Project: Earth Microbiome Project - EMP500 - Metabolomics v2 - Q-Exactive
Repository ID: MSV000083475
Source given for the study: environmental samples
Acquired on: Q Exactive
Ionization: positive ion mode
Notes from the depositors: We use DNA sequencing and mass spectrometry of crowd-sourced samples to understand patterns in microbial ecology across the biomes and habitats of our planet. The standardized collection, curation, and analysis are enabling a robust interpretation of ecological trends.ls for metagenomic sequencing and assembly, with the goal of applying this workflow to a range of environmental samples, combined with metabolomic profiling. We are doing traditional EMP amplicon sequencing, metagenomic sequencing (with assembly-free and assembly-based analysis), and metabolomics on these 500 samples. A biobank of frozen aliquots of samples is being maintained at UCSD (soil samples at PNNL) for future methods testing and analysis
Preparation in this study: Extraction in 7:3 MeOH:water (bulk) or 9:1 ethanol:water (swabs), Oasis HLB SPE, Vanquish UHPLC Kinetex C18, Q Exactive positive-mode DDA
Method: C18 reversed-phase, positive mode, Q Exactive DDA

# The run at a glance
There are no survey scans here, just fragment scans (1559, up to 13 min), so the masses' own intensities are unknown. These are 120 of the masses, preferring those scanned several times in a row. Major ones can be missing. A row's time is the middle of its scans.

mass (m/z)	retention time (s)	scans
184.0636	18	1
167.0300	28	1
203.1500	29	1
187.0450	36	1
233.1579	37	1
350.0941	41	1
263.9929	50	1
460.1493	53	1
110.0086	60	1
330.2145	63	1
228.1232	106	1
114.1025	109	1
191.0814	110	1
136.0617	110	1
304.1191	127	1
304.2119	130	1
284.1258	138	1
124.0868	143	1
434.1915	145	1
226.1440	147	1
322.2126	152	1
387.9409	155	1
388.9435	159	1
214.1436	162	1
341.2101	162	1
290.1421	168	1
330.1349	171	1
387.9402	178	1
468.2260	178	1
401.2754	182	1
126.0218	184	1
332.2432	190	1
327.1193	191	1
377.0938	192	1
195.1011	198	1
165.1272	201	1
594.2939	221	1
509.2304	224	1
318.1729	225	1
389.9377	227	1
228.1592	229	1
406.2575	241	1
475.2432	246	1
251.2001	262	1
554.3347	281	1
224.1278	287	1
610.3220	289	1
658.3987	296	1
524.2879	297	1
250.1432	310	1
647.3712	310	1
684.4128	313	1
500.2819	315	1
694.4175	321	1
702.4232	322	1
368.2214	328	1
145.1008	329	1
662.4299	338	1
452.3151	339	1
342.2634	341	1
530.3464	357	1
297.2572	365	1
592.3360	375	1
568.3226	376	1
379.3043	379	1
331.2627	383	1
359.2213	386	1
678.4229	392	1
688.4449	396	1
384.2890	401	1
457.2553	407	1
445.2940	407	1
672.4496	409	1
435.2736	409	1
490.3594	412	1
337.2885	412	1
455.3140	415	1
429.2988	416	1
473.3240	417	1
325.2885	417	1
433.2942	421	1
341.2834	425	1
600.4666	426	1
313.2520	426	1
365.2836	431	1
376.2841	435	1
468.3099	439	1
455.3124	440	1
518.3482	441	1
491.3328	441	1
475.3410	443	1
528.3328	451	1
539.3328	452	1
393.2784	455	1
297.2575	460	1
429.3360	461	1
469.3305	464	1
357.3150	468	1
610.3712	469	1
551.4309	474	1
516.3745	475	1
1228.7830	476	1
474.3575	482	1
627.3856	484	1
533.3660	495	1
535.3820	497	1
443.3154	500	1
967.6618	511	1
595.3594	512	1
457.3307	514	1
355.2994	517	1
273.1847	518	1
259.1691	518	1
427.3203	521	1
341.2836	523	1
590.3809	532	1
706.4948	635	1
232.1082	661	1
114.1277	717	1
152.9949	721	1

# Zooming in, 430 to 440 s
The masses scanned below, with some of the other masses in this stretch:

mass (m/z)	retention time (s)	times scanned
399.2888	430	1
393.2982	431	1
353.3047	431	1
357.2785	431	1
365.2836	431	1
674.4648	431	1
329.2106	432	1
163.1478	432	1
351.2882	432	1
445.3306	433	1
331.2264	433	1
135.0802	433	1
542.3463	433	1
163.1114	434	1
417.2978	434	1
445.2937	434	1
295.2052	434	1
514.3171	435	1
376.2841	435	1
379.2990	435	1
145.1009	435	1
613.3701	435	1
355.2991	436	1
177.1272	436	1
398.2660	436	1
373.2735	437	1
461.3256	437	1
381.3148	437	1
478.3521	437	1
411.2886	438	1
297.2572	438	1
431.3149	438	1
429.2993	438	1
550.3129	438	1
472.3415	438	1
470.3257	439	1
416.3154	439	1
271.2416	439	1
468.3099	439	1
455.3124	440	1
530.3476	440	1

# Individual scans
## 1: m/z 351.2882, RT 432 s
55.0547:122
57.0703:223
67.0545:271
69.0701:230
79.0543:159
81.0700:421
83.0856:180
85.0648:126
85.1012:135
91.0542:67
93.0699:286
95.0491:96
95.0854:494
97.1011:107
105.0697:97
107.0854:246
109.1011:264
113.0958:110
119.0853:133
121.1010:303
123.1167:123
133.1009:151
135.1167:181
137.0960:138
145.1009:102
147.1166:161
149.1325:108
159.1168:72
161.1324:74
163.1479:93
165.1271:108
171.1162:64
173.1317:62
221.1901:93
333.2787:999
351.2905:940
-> The ion is C22H39O3+. (p = 1.00).
Peak formulas, by exact mass:
m/z 55.0547 C4H7+
m/z 57.0703 C4H9+
m/z 67.0545 C5H7+
m/z 69.0701 C5H9+
m/z 79.0543 C6H7+
m/z 81.0700 C6H9+
m/z 83.0856 C6H11+
m/z 85.0648 C5H9O+
m/z 85.1012 C6H13+
m/z 91.0542 C7H7+
m/z 93.0699 C7H9+
m/z 95.0491 C6H7O+
m/z 95.0854 C7H11+
m/z 97.1011 C7H13+
m/z 105.0697 C8H9+
m/z 107.0854 C8H11+
m/z 109.1011 C8H13+
m/z 113.0958 C7H13O+
m/z 119.0853 C9H11+
m/z 137.0960 C9H13O+
m/z 145.1009 C11H13+
m/z 147.1166 C11H15+
m/z 149.1325 C11H17+
m/z 159.1168 C12H15+
m/z 161.1324 C12H17+
m/z 163.1479 C12H19+
m/z 165.1271 C11H17O+
m/z 171.1162 C13H15+
m/z 173.1317 C13H17+
m/z 221.1901 C15H25O+
m/z 333.2787 C22H37O2+ (H2O lost)
m/z 351.2905 C22H39O3+ (precursor)

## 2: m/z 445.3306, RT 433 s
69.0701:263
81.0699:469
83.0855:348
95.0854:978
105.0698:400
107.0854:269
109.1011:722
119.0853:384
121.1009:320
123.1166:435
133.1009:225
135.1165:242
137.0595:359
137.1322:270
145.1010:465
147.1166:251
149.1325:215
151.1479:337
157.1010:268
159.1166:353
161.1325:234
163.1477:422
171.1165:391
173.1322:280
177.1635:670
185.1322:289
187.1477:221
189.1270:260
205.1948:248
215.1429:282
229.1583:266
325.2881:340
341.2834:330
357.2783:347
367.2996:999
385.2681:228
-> The ion is C28H45O4+. (p = 1.00).
Peak formulas, by exact mass:
m/z 69.0701 C5H9+
m/z 81.0699 C6H9+
m/z 83.0855 C6H11+
m/z 95.0854 C7H11+
m/z 105.0698 C8H9+
m/z 107.0854 C8H11+
m/z 109.1011 C8H13+
m/z 119.0853 C9H11+
m/z 137.0595 C8H9O2+
m/z 137.1322 C10H17+
m/z 145.1010 C11H13+
m/z 147.1166 C11H15+
m/z 149.1325 C11H17+
m/z 151.1479 C11H19+
m/z 157.1010 C12H13+
m/z 159.1166 C12H15+
m/z 161.1325 C12H17+
m/z 163.1477 C12H19+
m/z 171.1165 C13H15+
m/z 173.1322 C13H17+
m/z 177.1635 C13H21+
m/z 185.1322 C14H17+
m/z 187.1477 C14H19+
m/z 189.1270 C13H17O+
m/z 205.1948 C15H25+
m/z 215.1429 C15H19O+
m/z 229.1583 C16H21O+
m/z 325.2881 C24H37+
m/z 341.2834 C24H37O+
m/z 357.2783 C24H37O2+ (C4H8O2 lost)
m/z 367.2996 C26H39O+ (C2H6O3 lost)

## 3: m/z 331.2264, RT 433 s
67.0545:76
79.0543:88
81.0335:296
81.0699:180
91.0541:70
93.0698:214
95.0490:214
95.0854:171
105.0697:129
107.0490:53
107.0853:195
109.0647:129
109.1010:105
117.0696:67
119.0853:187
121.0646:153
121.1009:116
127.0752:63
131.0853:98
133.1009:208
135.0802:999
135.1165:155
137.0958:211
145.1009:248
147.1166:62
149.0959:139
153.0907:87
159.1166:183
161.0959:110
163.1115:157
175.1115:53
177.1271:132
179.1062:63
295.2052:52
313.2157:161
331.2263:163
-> Level 3: related to the [M+H-H2O]+ ion of FA 18:4+1O, CCC=CCC1C(=O)C=CC1CCCCCCCC(=O)O, with +C3H4O (+56.0262 Da). That gives C21H31O3+. The link is tentative.
Peak formulas, by exact mass:
m/z 79.0543 C6H7+
m/z 81.0699 C6H9+
m/z 91.0541 C7H7+
m/z 93.0698 C7H9+
m/z 95.0490 C6H7O+
m/z 95.0854 C7H11+
m/z 105.0697 C8H9+
m/z 107.0490 C7H7O+
m/z 107.0853 C8H11+
m/z 109.0647 C7H9O+
m/z 109.1010 C8H13+
m/z 117.0696 C9H9+
m/z 119.0853 C9H11+
m/z 121.0646 C8H9O+
m/z 131.0853 C10H11+
m/z 135.0802 C9H11O+
m/z 137.0958 C9H13O+
m/z 145.1009 C11H13+
m/z 147.1166 C11H15+
m/z 149.0959 C10H13O+
m/z 159.1166 C12H15+
m/z 161.0959 C11H13O+
m/z 163.1115 C11H15O+
m/z 175.1115 C12H15O+
m/z 177.1271 C12H17O+
m/z 179.1062 C11H15O2+
m/z 295.2052 C21H27O+ (2 H2O lost)
m/z 313.2157 C21H29O2+ (H2O lost)
m/z 331.2263 C21H31O3+ (precursor)

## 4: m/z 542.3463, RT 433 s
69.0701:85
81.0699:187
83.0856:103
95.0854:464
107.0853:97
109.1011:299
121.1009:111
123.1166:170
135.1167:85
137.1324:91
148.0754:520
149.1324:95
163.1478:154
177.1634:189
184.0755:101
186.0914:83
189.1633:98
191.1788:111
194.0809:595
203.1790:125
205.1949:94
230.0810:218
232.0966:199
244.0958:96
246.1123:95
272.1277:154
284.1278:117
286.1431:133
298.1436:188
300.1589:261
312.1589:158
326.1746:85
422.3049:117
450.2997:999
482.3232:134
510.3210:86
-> C32H48NO6+; most likely C32H47NO6 as [M+H]+. No structure assigned. (p = 0.94).
Peak formulas, by exact mass:
m/z 69.0701 C5H9+
m/z 81.0699 C6H9+
m/z 83.0856 C6H11+
m/z 95.0854 C7H11+
m/z 107.0853 C8H11+
m/z 109.1011 C8H13+
m/z 137.1324 C10H17+
m/z 148.0754 C9H10NO+
m/z 149.1324 C11H17+
m/z 163.1478 C12H19+
m/z 177.1634 C13H21+
m/z 184.0755 C12H10NO+
m/z 186.0914 C12H12NO+
m/z 189.1633 C14H21+
m/z 191.1788 C14H23+
m/z 194.0809 C10H12NO3+
m/z 203.1790 C15H23+
m/z 205.1949 C15H25+
m/z 230.0810 C13H12NO3+
m/z 232.0966 C13H14NO3+
m/z 244.0958 C14H14NO3+
m/z 246.1123 C14H16NO3+
m/z 272.1277 C16H18NO3+
m/z 284.1278 C17H18NO3+
m/z 286.1431 C17H20NO3+
m/z 298.1436 C18H20NO3+
m/z 300.1589 C18H22NO3+
m/z 312.1589 C19H22NO3+
m/z 326.1746 C20H24NO3+
m/z 422.3049 C28H40NO2+
m/z 450.2997 C29H40NO3+ (C3H8O3 lost)
m/z 510.3210 C31H44NO5+ (CH4O lost)

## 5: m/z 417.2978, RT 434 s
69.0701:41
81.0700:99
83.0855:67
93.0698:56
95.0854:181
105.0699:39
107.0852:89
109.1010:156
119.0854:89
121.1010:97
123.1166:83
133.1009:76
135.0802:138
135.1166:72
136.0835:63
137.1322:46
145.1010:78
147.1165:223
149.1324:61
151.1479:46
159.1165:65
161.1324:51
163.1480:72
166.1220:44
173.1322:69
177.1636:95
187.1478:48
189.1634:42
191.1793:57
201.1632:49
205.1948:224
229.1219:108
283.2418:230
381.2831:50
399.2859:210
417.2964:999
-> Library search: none. Ranked ion formulas (unconfirmed): C26H41O4+, score 0.84; C24H42NaO4+, score 0.12. Assuming C26H41O4+: assigned product ions: 283.2418 C21H31+, 229.1219 C15H17O2+, 205.1948 C15H25+, 201.1632 C15H21+, 191.1793 C14H23+, 189.1634 C14H21+, 187.1478 C14H19+, 177.1636 C13H21+, 173.1322 C13H17+, 163.1480 C12H19+, 161.1324 C12H17+, 159.1165 C12H15+, 151.1479 C11H19+, 149.1324 C11H17+, 147.1165 C11H15+, 145.1010 C11H13+, 137.1322 C10H17+, 135.0802 C9H11O+, 119.0854 C9H11+, 109.1010 C8H13+, 107.0852 C8H11+, 105.0699 C8H9+, 95.0854 C7H11+, 93.0698 C7H9+, 83.0855 C6H11+, 81.0700 C6H9+, 69.0701 C5H9+.

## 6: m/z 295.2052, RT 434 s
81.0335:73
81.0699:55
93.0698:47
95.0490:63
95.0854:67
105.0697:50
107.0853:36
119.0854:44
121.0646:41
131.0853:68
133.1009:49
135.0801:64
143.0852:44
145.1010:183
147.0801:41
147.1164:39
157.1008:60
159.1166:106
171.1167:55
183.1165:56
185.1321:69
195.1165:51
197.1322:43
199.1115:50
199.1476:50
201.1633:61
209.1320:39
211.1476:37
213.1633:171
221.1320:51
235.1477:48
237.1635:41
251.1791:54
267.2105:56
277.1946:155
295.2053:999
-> The ion is C21H27O+. (p = 1.00).
Peak formulas, by exact mass:
m/z 81.0335 C5H5O+
m/z 81.0699 C6H9+
m/z 93.0698 C7H9+
m/z 95.0490 C6H7O+
m/z 95.0854 C7H11+
m/z 105.0697 C8H9+
m/z 107.0853 C8H11+
m/z 119.0854 C9H11+
m/z 121.0646 C8H9O+
m/z 131.0853 C10H11+
m/z 135.0801 C9H11O+
m/z 143.0852 C11H11+
m/z 145.1010 C11H13+
m/z 147.0801 C10H11O+
m/z 147.1164 C11H15+
m/z 157.1008 C12H13+
m/z 159.1166 C12H15+
m/z 171.1167 C13H15+
m/z 183.1165 C14H15+
m/z 185.1321 C14H17+
m/z 195.1165 C15H15+
m/z 197.1322 C15H17+ (C6H10O lost)
m/z 199.1115 C14H15O+ (C7H12 lost)
m/z 199.1476 C15H19+ (C6H8O lost)
m/z 201.1633 C15H21+ (C6H6O lost)
m/z 209.1320 C16H17+ (C5H10O lost)
m/z 211.1476 C16H19+ (C5H8O lost)
m/z 213.1633 C16H21+ (C5H6O lost)
m/z 221.1320 C17H17+ (C4H10O lost)
m/z 235.1477 C18H19+ (C3H8O lost)
m/z 237.1635 C18H21+ (C3H6O lost)
m/z 251.1791 C19H23+ (C2H4O lost)
m/z 267.2105 C20H27+ (CO lost)
m/z 277.1946 C21H25+ (H2O lost)
m/z 295.2053 C21H27O+ (precursor)

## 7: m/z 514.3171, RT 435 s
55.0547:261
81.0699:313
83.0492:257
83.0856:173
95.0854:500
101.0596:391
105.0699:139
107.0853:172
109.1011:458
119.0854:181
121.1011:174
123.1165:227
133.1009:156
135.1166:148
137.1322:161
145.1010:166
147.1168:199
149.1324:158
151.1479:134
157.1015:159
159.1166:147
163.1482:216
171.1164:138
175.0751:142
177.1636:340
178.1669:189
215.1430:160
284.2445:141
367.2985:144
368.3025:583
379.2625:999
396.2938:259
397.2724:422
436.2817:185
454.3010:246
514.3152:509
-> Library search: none. Formula: undetermined. By mass alone: 171.1164 C13H15+, 163.1482 C12H19+, 159.1166 C12H15+, 157.1015 C12H13+, 151.1479 C11H19+, 149.1324 C11H17+, 147.1168 C11H15+, 145.1010 C11H13+, 137.1322 C10H17+, 119.0854 C9H11+, 109.1011 C8H13+, 107.0853 C8H11+, 105.0699 C8H9+, 101.0596 C5H9O2+, 95.0854 C7H11+, 83.0856 C6H11+, 83.0492 C5H7O+, 81.0699 C6H9+, 55.0547 C4H7+.

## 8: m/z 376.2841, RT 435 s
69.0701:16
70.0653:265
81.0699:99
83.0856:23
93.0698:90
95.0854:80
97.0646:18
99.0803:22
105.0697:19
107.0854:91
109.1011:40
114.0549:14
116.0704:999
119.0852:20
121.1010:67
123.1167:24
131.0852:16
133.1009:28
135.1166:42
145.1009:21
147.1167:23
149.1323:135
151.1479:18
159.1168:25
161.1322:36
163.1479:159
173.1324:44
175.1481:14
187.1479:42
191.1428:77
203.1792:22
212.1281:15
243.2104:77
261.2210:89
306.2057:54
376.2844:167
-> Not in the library, but it fragments like FA 18:3 amide of norvaline offset by -2.0157 = -H2. So [M+H]+ of C23H37NO3. Suggests two fewer hydrogens (one more ring or double bond). Treat the relationship as a lead only.
Peak formulas, by exact mass:
m/z 69.0701 C5H9+
m/z 70.0653 C4H8N+
m/z 81.0699 C6H9+
m/z 83.0856 C6H11+
m/z 93.0698 C7H9+
m/z 95.0854 C7H11+
m/z 97.0646 C6H9O+
m/z 99.0803 C6H11O+
m/z 105.0697 C8H9+
m/z 107.0854 C8H11+
m/z 109.1011 C8H13+
m/z 116.0704 C5H10NO2+
m/z 119.0852 C9H11+
m/z 131.0852 C10H11+
m/z 145.1009 C11H13+
m/z 147.1167 C11H15+
m/z 149.1323 C11H17+
m/z 159.1168 C12H15+
m/z 161.1322 C12H17+
m/z 163.1479 C12H19+
m/z 173.1324 C13H17+
m/z 175.1481 C13H19+
m/z 187.1479 C14H19+
m/z 243.2104 C18H27+
m/z 261.2210 C18H29O+
m/z 376.2844 C23H38NO3+ (precursor)

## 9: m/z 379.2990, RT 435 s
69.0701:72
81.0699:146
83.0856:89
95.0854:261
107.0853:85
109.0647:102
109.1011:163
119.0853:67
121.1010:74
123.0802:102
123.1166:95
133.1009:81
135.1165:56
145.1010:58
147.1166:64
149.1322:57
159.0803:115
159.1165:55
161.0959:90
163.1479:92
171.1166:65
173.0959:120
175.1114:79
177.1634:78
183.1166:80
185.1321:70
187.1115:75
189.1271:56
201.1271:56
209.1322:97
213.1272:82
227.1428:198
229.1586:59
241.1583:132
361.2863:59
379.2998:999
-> Best ion formula, uncertain: C27H39O+. (p = 0.86).
Peak formulas, by exact mass:
m/z 69.0701 C5H9+
m/z 81.0699 C6H9+
m/z 83.0856 C6H11+
m/z 95.0854 C7H11+
m/z 107.0853 C8H11+
m/z 109.0647 C7H9O+
m/z 109.1011 C8H13+
m/z 119.0853 C9H11+
m/z 123.0802 C8H11O+
m/z 145.1010 C11H13+
m/z 147.1166 C11H15+
m/z 149.1322 C11H17+
m/z 159.0803 C11H11O+
m/z 159.1165 C12H15+
m/z 161.0959 C11H13O+
m/z 163.1479 C12H19+
m/z 171.1166 C13H15+
m/z 173.0959 C12H13O+
m/z 175.1114 C12H15O+
m/z 177.1634 C13H21+
m/z 183.1166 C14H15+
m/z 185.1321 C14H17+
m/z 187.1115 C13H15O+
m/z 189.1271 C13H17O+
m/z 201.1271 C14H17O+
m/z 209.1322 C16H17+
m/z 213.1272 C15H17O+
m/z 227.1428 C16H19O+
m/z 229.1586 C16H21O+
m/z 241.1583 C17H21O+
m/z 379.2998 C27H39O+ (precursor)

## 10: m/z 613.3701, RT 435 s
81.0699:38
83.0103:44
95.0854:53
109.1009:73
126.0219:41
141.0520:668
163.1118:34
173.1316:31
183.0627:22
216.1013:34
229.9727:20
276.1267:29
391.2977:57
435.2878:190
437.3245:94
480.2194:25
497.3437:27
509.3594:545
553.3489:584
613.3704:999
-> C34H54NaO8+; most likely C34H54O8 as [M+Na]+. No structure assigned. (p = 0.99).
Peak formulas, by exact mass:
m/z 81.0699 C6H9+
m/z 83.0103 C2H4NaO2+
m/z 95.0854 C7H11+
m/z 109.1009 C8H13+
m/z 141.0520 C5H10NaO3+
m/z 163.1118 C11H15O+
m/z 173.1316 C13H17+
m/z 435.2878 C27H40NaO3+
m/z 497.3437 C26H50NaO7+
m/z 509.3594 C31H50NaO4+
m/z 553.3489 C32H50NaO6+ (C2H4O2 lost)
m/z 613.3704 C34H54NaO8+ (precursor)

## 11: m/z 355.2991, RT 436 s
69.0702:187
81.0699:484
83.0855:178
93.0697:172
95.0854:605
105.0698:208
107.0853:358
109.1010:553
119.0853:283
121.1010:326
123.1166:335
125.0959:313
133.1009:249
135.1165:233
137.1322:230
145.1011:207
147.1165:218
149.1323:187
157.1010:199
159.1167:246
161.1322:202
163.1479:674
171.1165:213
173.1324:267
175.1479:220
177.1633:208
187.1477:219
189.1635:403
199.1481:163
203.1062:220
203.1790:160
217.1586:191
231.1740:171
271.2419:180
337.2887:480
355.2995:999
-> The ion is C25H39O+. (p = 1.00).
Peak formulas, by exact mass:
m/z 69.0702 C5H9+
m/z 81.0699 C6H9+
m/z 83.0855 C6H11+
m/z 93.0697 C7H9+
m/z 95.0854 C7H11+
m/z 105.0698 C8H9+
m/z 107.0853 C8H11+
m/z 109.1010 C8H13+
m/z 119.0853 C9H11+
m/z 125.0959 C8H13O+
m/z 137.1322 C10H17+
m/z 145.1011 C11H13+
m/z 147.1165 C11H15+
m/z 149.1323 C11H17+
m/z 157.1010 C12H13+
m/z 159.1167 C12H15+
m/z 161.1322 C12H17+
m/z 163.1479 C12H19+
m/z 171.1165 C13H15+
m/z 173.1324 C13H17+
m/z 175.1479 C13H19+
m/z 177.1633 C13H21+
m/z 187.1477 C14H19+
m/z 189.1635 C14H21+
m/z 199.1481 C15H19+
m/z 203.1790 C15H23+
m/z 217.1586 C15H21O+
m/z 231.1740 C16H23O+
m/z 271.2419 C20H31+ (C5H8O lost)
m/z 337.2887 C25H37+ (H2O lost)
m/z 355.2995 C25H39O+ (precursor)

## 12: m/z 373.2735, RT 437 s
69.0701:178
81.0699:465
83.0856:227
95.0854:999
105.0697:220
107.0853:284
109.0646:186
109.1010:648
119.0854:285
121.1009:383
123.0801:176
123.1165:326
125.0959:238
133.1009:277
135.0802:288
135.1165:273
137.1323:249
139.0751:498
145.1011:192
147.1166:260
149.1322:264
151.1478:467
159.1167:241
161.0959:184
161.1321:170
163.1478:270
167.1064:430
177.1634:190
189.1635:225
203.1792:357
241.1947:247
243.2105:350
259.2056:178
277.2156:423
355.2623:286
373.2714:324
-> The ion is C24H37O3+. (p = 0.99).
Peak formulas, by exact mass:
m/z 69.0701 C5H9+
m/z 81.0699 C6H9+
m/z 83.0856 C6H11+
m/z 95.0854 C7H11+
m/z 105.0697 C8H9+
m/z 107.0853 C8H11+
m/z 109.0646 C7H9O+
m/z 109.1010 C8H13+
m/z 119.0854 C9H11+
m/z 123.0801 C8H11O+
m/z 125.0959 C8H13O+
m/z 135.0802 C9H11O+
m/z 137.1323 C10H17+
m/z 139.0751 C8H11O2+
m/z 145.1011 C11H13+
m/z 147.1166 C11H15+
m/z 149.1322 C11H17+
m/z 151.1478 C11H19+
m/z 159.1167 C12H15+
m/z 161.0959 C11H13O+
m/z 161.1321 C12H17+
m/z 163.1478 C12H19+
m/z 167.1064 C10H15O2+
m/z 177.1634 C13H21+
m/z 189.1635 C14H21+
m/z 203.1792 C15H23+
m/z 241.1947 C18H25+
m/z 243.2105 C18H27+
m/z 259.2056 C18H27O+
m/z 277.2156 C18H29O2+ (C6H8O lost)
m/z 355.2623 C24H35O2+ (H2O lost)
m/z 373.2714 C24H37O3+ (precursor)

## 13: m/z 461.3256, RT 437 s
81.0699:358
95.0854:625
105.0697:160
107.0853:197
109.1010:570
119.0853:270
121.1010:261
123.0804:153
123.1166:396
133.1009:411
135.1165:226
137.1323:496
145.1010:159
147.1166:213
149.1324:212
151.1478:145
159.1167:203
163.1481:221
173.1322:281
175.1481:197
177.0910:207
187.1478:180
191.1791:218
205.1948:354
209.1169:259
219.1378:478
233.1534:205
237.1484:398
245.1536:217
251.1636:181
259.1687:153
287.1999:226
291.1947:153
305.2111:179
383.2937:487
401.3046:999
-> The ion is C28H45O5+. (p = 1.00). Likely class: Prenol lipids.
Peak formulas, by exact mass:
m/z 81.0699 C6H9+
m/z 95.0854 C7H11+
m/z 105.0697 C8H9+
m/z 107.0853 C8H11+
m/z 109.1010 C8H13+
m/z 119.0853 C9H11+
m/z 123.0804 C8H11O+
m/z 137.1323 C10H17+
m/z 145.1010 C11H13+
m/z 147.1166 C11H15+
m/z 149.1324 C11H17+
m/z 151.1478 C11H19+
m/z 159.1167 C12H15+
m/z 163.1481 C12H19+
m/z 173.1322 C13H17+
m/z 175.1481 C13H19+
m/z 177.0910 C11H13O2+
m/z 187.1478 C14H19+
m/z 191.1791 C14H23+
m/z 205.1948 C15H25+
m/z 209.1169 C12H17O3+
m/z 219.1378 C14H19O2+
m/z 233.1534 C15H21O2+
m/z 237.1484 C14H21O3+
m/z 245.1536 C16H21O2+
m/z 251.1636 C15H23O3+
m/z 259.1687 C17H23O2+
m/z 287.1999 C19H27O2+
m/z 291.1947 C18H27O3+
m/z 305.2111 C19H29O3+
m/z 383.2937 C26H39O2+ (C2H6O3 lost)
m/z 401.3046 C26H41O3+ (C2H4O2 lost)

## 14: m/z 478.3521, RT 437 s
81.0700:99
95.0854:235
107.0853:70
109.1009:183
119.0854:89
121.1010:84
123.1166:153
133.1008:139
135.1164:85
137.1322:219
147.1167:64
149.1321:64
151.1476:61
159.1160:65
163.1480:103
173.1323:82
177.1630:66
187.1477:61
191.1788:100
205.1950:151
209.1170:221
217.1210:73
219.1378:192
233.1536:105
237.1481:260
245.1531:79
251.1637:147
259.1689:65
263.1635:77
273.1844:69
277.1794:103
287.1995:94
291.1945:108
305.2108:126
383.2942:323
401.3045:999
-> The ion is C28H48NO5+. (p = 1.00).
Peak formulas, by exact mass:
m/z 81.0700 C6H9+
m/z 95.0854 C7H11+
m/z 107.0853 C8H11+
m/z 109.1009 C8H13+
m/z 119.0854 C9H11+
m/z 137.1322 C10H17+
m/z 147.1167 C11H15+
m/z 149.1321 C11H17+
m/z 151.1476 C11H19+
m/z 159.1160 C12H15+
m/z 163.1480 C12H19+
m/z 173.1323 C13H17+
m/z 177.1630 C13H21+
m/z 187.1477 C14H19+
m/z 191.1788 C14H23+
m/z 205.1950 C15H25+
m/z 209.1170 C12H17O3+
m/z 219.1378 C14H19O2+
m/z 233.1536 C15H21O2+
m/z 237.1481 C14H21O3+
m/z 245.1531 C16H21O2+
m/z 251.1637 C15H23O3+
m/z 259.1689 C17H23O2+
m/z 263.1635 C16H23O3+
m/z 273.1844 C18H25O2+
m/z 277.1794 C17H25O3+
m/z 287.1995 C19H27O2+
m/z 291.1945 C18H27O3+
m/z 305.2108 C19H29O3+
m/z 383.2942 C26H39O2+
m/z 401.3045 C26H41O3+ (C2H7NO2 lost)

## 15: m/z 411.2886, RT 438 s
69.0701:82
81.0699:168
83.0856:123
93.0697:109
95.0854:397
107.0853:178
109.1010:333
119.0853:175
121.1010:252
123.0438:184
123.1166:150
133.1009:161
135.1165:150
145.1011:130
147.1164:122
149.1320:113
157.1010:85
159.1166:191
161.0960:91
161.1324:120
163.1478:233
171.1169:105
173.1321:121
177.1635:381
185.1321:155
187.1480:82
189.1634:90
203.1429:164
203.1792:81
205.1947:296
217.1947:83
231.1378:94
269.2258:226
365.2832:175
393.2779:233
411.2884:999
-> The ion is C27H39O3+. (p = 1.00).
Peak formulas, by exact mass:
m/z 69.0701 C5H9+
m/z 81.0699 C6H9+
m/z 83.0856 C6H11+
m/z 93.0697 C7H9+
m/z 95.0854 C7H11+
m/z 107.0853 C8H11+
m/z 109.1010 C8H13+
m/z 119.0853 C9H11+
m/z 123.0438 C7H7O2+
m/z 145.1011 C11H13+
m/z 147.1164 C11H15+
m/z 149.1320 C11H17+
m/z 157.1010 C12H13+
m/z 159.1166 C12H15+
m/z 161.0960 C11H13O+
m/z 161.1324 C12H17+
m/z 163.1478 C12H19+
m/z 171.1169 C13H15+
m/z 173.1321 C13H17+
m/z 177.1635 C13H21+
m/z 185.1321 C14H17+
m/z 187.1480 C14H19+
m/z 189.1634 C14H21+
m/z 203.1429 C14H19O+
m/z 203.1792 C15H23+
m/z 205.1947 C15H25+
m/z 217.1947 C16H25+
m/z 231.1378 C15H19O2+
m/z 269.2258 C20H29+
m/z 365.2832 C26H37O+ (CH2O2 lost)
m/z 393.2779 C27H37O2+ (H2O lost)
m/z 411.2884 C27H39O3+ (precursor)

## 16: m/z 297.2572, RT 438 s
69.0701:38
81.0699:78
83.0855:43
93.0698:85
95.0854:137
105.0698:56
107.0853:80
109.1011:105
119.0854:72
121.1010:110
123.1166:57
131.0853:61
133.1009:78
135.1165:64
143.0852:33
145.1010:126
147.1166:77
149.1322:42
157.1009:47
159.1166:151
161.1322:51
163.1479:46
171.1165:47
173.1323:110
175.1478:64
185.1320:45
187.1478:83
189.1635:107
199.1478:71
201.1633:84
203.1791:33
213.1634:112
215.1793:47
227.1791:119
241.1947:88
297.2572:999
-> The ion is C22H33+. (p = 0.92).
Peak formulas, by exact mass:
m/z 69.0701 C5H9+
m/z 81.0699 C6H9+
m/z 83.0855 C6H11+
m/z 93.0698 C7H9+
m/z 95.0854 C7H11+
m/z 105.0698 C8H9+
m/z 107.0853 C8H11+
m/z 109.1011 C8H13+
m/z 119.0854 C9H11+
m/z 131.0853 C10H11+
m/z 143.0852 C11H11+
m/z 145.1010 C11H13+
m/z 147.1166 C11H15+
m/z 149.1322 C11H17+
m/z 157.1009 C12H13+
m/z 159.1166 C12H15+
m/z 161.1322 C12H17+
m/z 163.1479 C12H19+
m/z 171.1165 C13H15+
m/z 173.1323 C13H17+
m/z 175.1478 C13H19+
m/z 185.1320 C14H17+
m/z 187.1478 C14H19+
m/z 189.1635 C14H21+
m/z 199.1478 C15H19+ (C7H14 lost)
m/z 201.1633 C15H21+ (C7H12 lost)
m/z 203.1791 C15H23+ (C7H10 lost)
m/z 213.1634 C16H21+ (C6H12 lost)
m/z 215.1793 C16H23+ (C6H10 lost)
m/z 227.1791 C17H23+ (C5H10 lost)
m/z 241.1947 C18H25+ (C4H8 lost)
m/z 297.2572 C22H33+ (precursor)

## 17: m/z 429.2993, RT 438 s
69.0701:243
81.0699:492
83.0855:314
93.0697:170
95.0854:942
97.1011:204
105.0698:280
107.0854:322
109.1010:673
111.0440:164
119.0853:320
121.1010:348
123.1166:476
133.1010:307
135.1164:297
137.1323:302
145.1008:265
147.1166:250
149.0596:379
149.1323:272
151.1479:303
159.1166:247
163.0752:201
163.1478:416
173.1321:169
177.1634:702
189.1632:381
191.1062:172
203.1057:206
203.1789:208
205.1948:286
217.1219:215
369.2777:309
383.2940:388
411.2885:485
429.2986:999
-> The ion is C27H41O4+. (p = 0.94).
Possible structures for C27H40O4 [M+H]+ (probability):
10% CC(=O)OC1CC2C3(C)CCCC(C)(C)C3CCC2(C)C2CC=C(C=O)C(C=O)C12C
90% something else
Peak formulas, by exact mass:
m/z 69.0701 C5H9+
m/z 81.0699 C6H9+
m/z 83.0855 C6H11+
m/z 93.0697 C7H9+
m/z 95.0854 C7H11+
m/z 97.1011 C7H13+
m/z 105.0698 C8H9+
m/z 107.0854 C8H11+
m/z 109.1010 C8H13+
m/z 111.0440 C6H7O2+
m/z 119.0853 C9H11+
m/z 137.1323 C10H17+
m/z 145.1008 C11H13+
m/z 147.1166 C11H15+
m/z 149.0596 C9H9O2+
m/z 149.1323 C11H17+
m/z 151.1479 C11H19+
m/z 159.1166 C12H15+
m/z 163.0752 C10H11O2+
m/z 163.1478 C12H19+
m/z 173.1321 C13H17+
m/z 177.1634 C13H21+
m/z 189.1632 C14H21+
m/z 191.1062 C12H15O2+
m/z 203.1057 C13H15O2+
m/z 203.1789 C15H23+
m/z 205.1948 C15H25+
m/z 217.1219 C14H17O2+
m/z 369.2777 C25H37O2+ (C2H4O2 lost)
m/z 383.2940 C26H39O2+ (CH2O2 lost)
m/z 411.2885 C27H39O3+ (H2O lost)
m/z 429.2986 C27H41O4+ (precursor)

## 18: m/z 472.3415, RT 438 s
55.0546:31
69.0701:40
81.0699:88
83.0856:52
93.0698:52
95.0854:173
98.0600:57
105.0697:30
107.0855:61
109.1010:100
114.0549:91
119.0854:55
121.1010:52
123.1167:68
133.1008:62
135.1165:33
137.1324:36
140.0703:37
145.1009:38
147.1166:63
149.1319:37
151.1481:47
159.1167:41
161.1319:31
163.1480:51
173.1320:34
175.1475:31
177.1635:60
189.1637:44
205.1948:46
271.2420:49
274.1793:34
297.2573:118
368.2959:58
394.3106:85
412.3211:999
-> The ion is C29H46NO4+. (p = 1.00).
Peak formulas, by exact mass:
m/z 81.0699 C6H9+
m/z 83.0856 C6H11+
m/z 93.0698 C7H9+
m/z 95.0854 C7H11+
m/z 98.0600 C5H8NO+
m/z 107.0855 C8H11+
m/z 109.1010 C8H13+
m/z 114.0549 C5H8NO2+
m/z 119.0854 C9H11+
m/z 147.1166 C11H15+
m/z 151.1481 C11H19+
m/z 159.1167 C12H15+
m/z 163.1480 C12H19+
m/z 177.1635 C13H21+
m/z 189.1637 C14H21+
m/z 205.1948 C15H25+
m/z 271.2420 C20H31+
m/z 297.2573 C22H33+
m/z 394.3106 C27H40NO+ (C2H6O3 lost)
m/z 412.3211 C27H42NO2+ (C2H4O2 lost)

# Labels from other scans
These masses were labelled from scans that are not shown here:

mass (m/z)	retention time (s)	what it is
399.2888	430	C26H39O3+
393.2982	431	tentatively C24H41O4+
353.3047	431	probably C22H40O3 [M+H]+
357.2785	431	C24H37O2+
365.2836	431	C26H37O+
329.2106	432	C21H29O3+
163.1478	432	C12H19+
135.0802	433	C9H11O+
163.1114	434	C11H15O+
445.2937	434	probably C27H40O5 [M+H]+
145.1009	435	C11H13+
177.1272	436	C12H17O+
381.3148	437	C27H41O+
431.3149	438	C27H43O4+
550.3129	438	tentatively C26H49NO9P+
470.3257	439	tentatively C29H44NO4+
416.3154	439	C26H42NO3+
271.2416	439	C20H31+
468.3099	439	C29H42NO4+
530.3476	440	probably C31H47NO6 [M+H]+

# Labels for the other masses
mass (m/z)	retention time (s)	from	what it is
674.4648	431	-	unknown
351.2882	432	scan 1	C22H39O3+
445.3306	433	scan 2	C28H45O4+
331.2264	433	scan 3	C21H31O3+
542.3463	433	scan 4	probably C32H47NO6 [M+H]+
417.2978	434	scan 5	unknown
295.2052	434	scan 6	C21H27O+
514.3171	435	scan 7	unknown
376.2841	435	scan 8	probably C23H37NO3 [M+H]+
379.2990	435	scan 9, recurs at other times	tentatively C27H39O+ (perhaps background, or a peak's tail)
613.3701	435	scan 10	probably C34H54O8 [M+Na]+
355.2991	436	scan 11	C25H39O+
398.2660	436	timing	probably [M+Na]+ of the molecule that gives 376.2841 (C23H37NO3)
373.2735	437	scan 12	C24H37O3+
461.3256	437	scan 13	C28H45O5+
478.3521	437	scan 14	C28H48NO5+
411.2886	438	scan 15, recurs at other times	C27H39O3+ (perhaps background, or a peak's tail)
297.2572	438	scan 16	C22H33+
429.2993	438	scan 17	C27H41O4+
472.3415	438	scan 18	C29H46NO4+
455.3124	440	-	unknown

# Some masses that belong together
- At 435 s, 2 masses probably come from one molecule, C23H37NO3: 376.2841 [M+H]+ and 398.2660 [M+Na]+.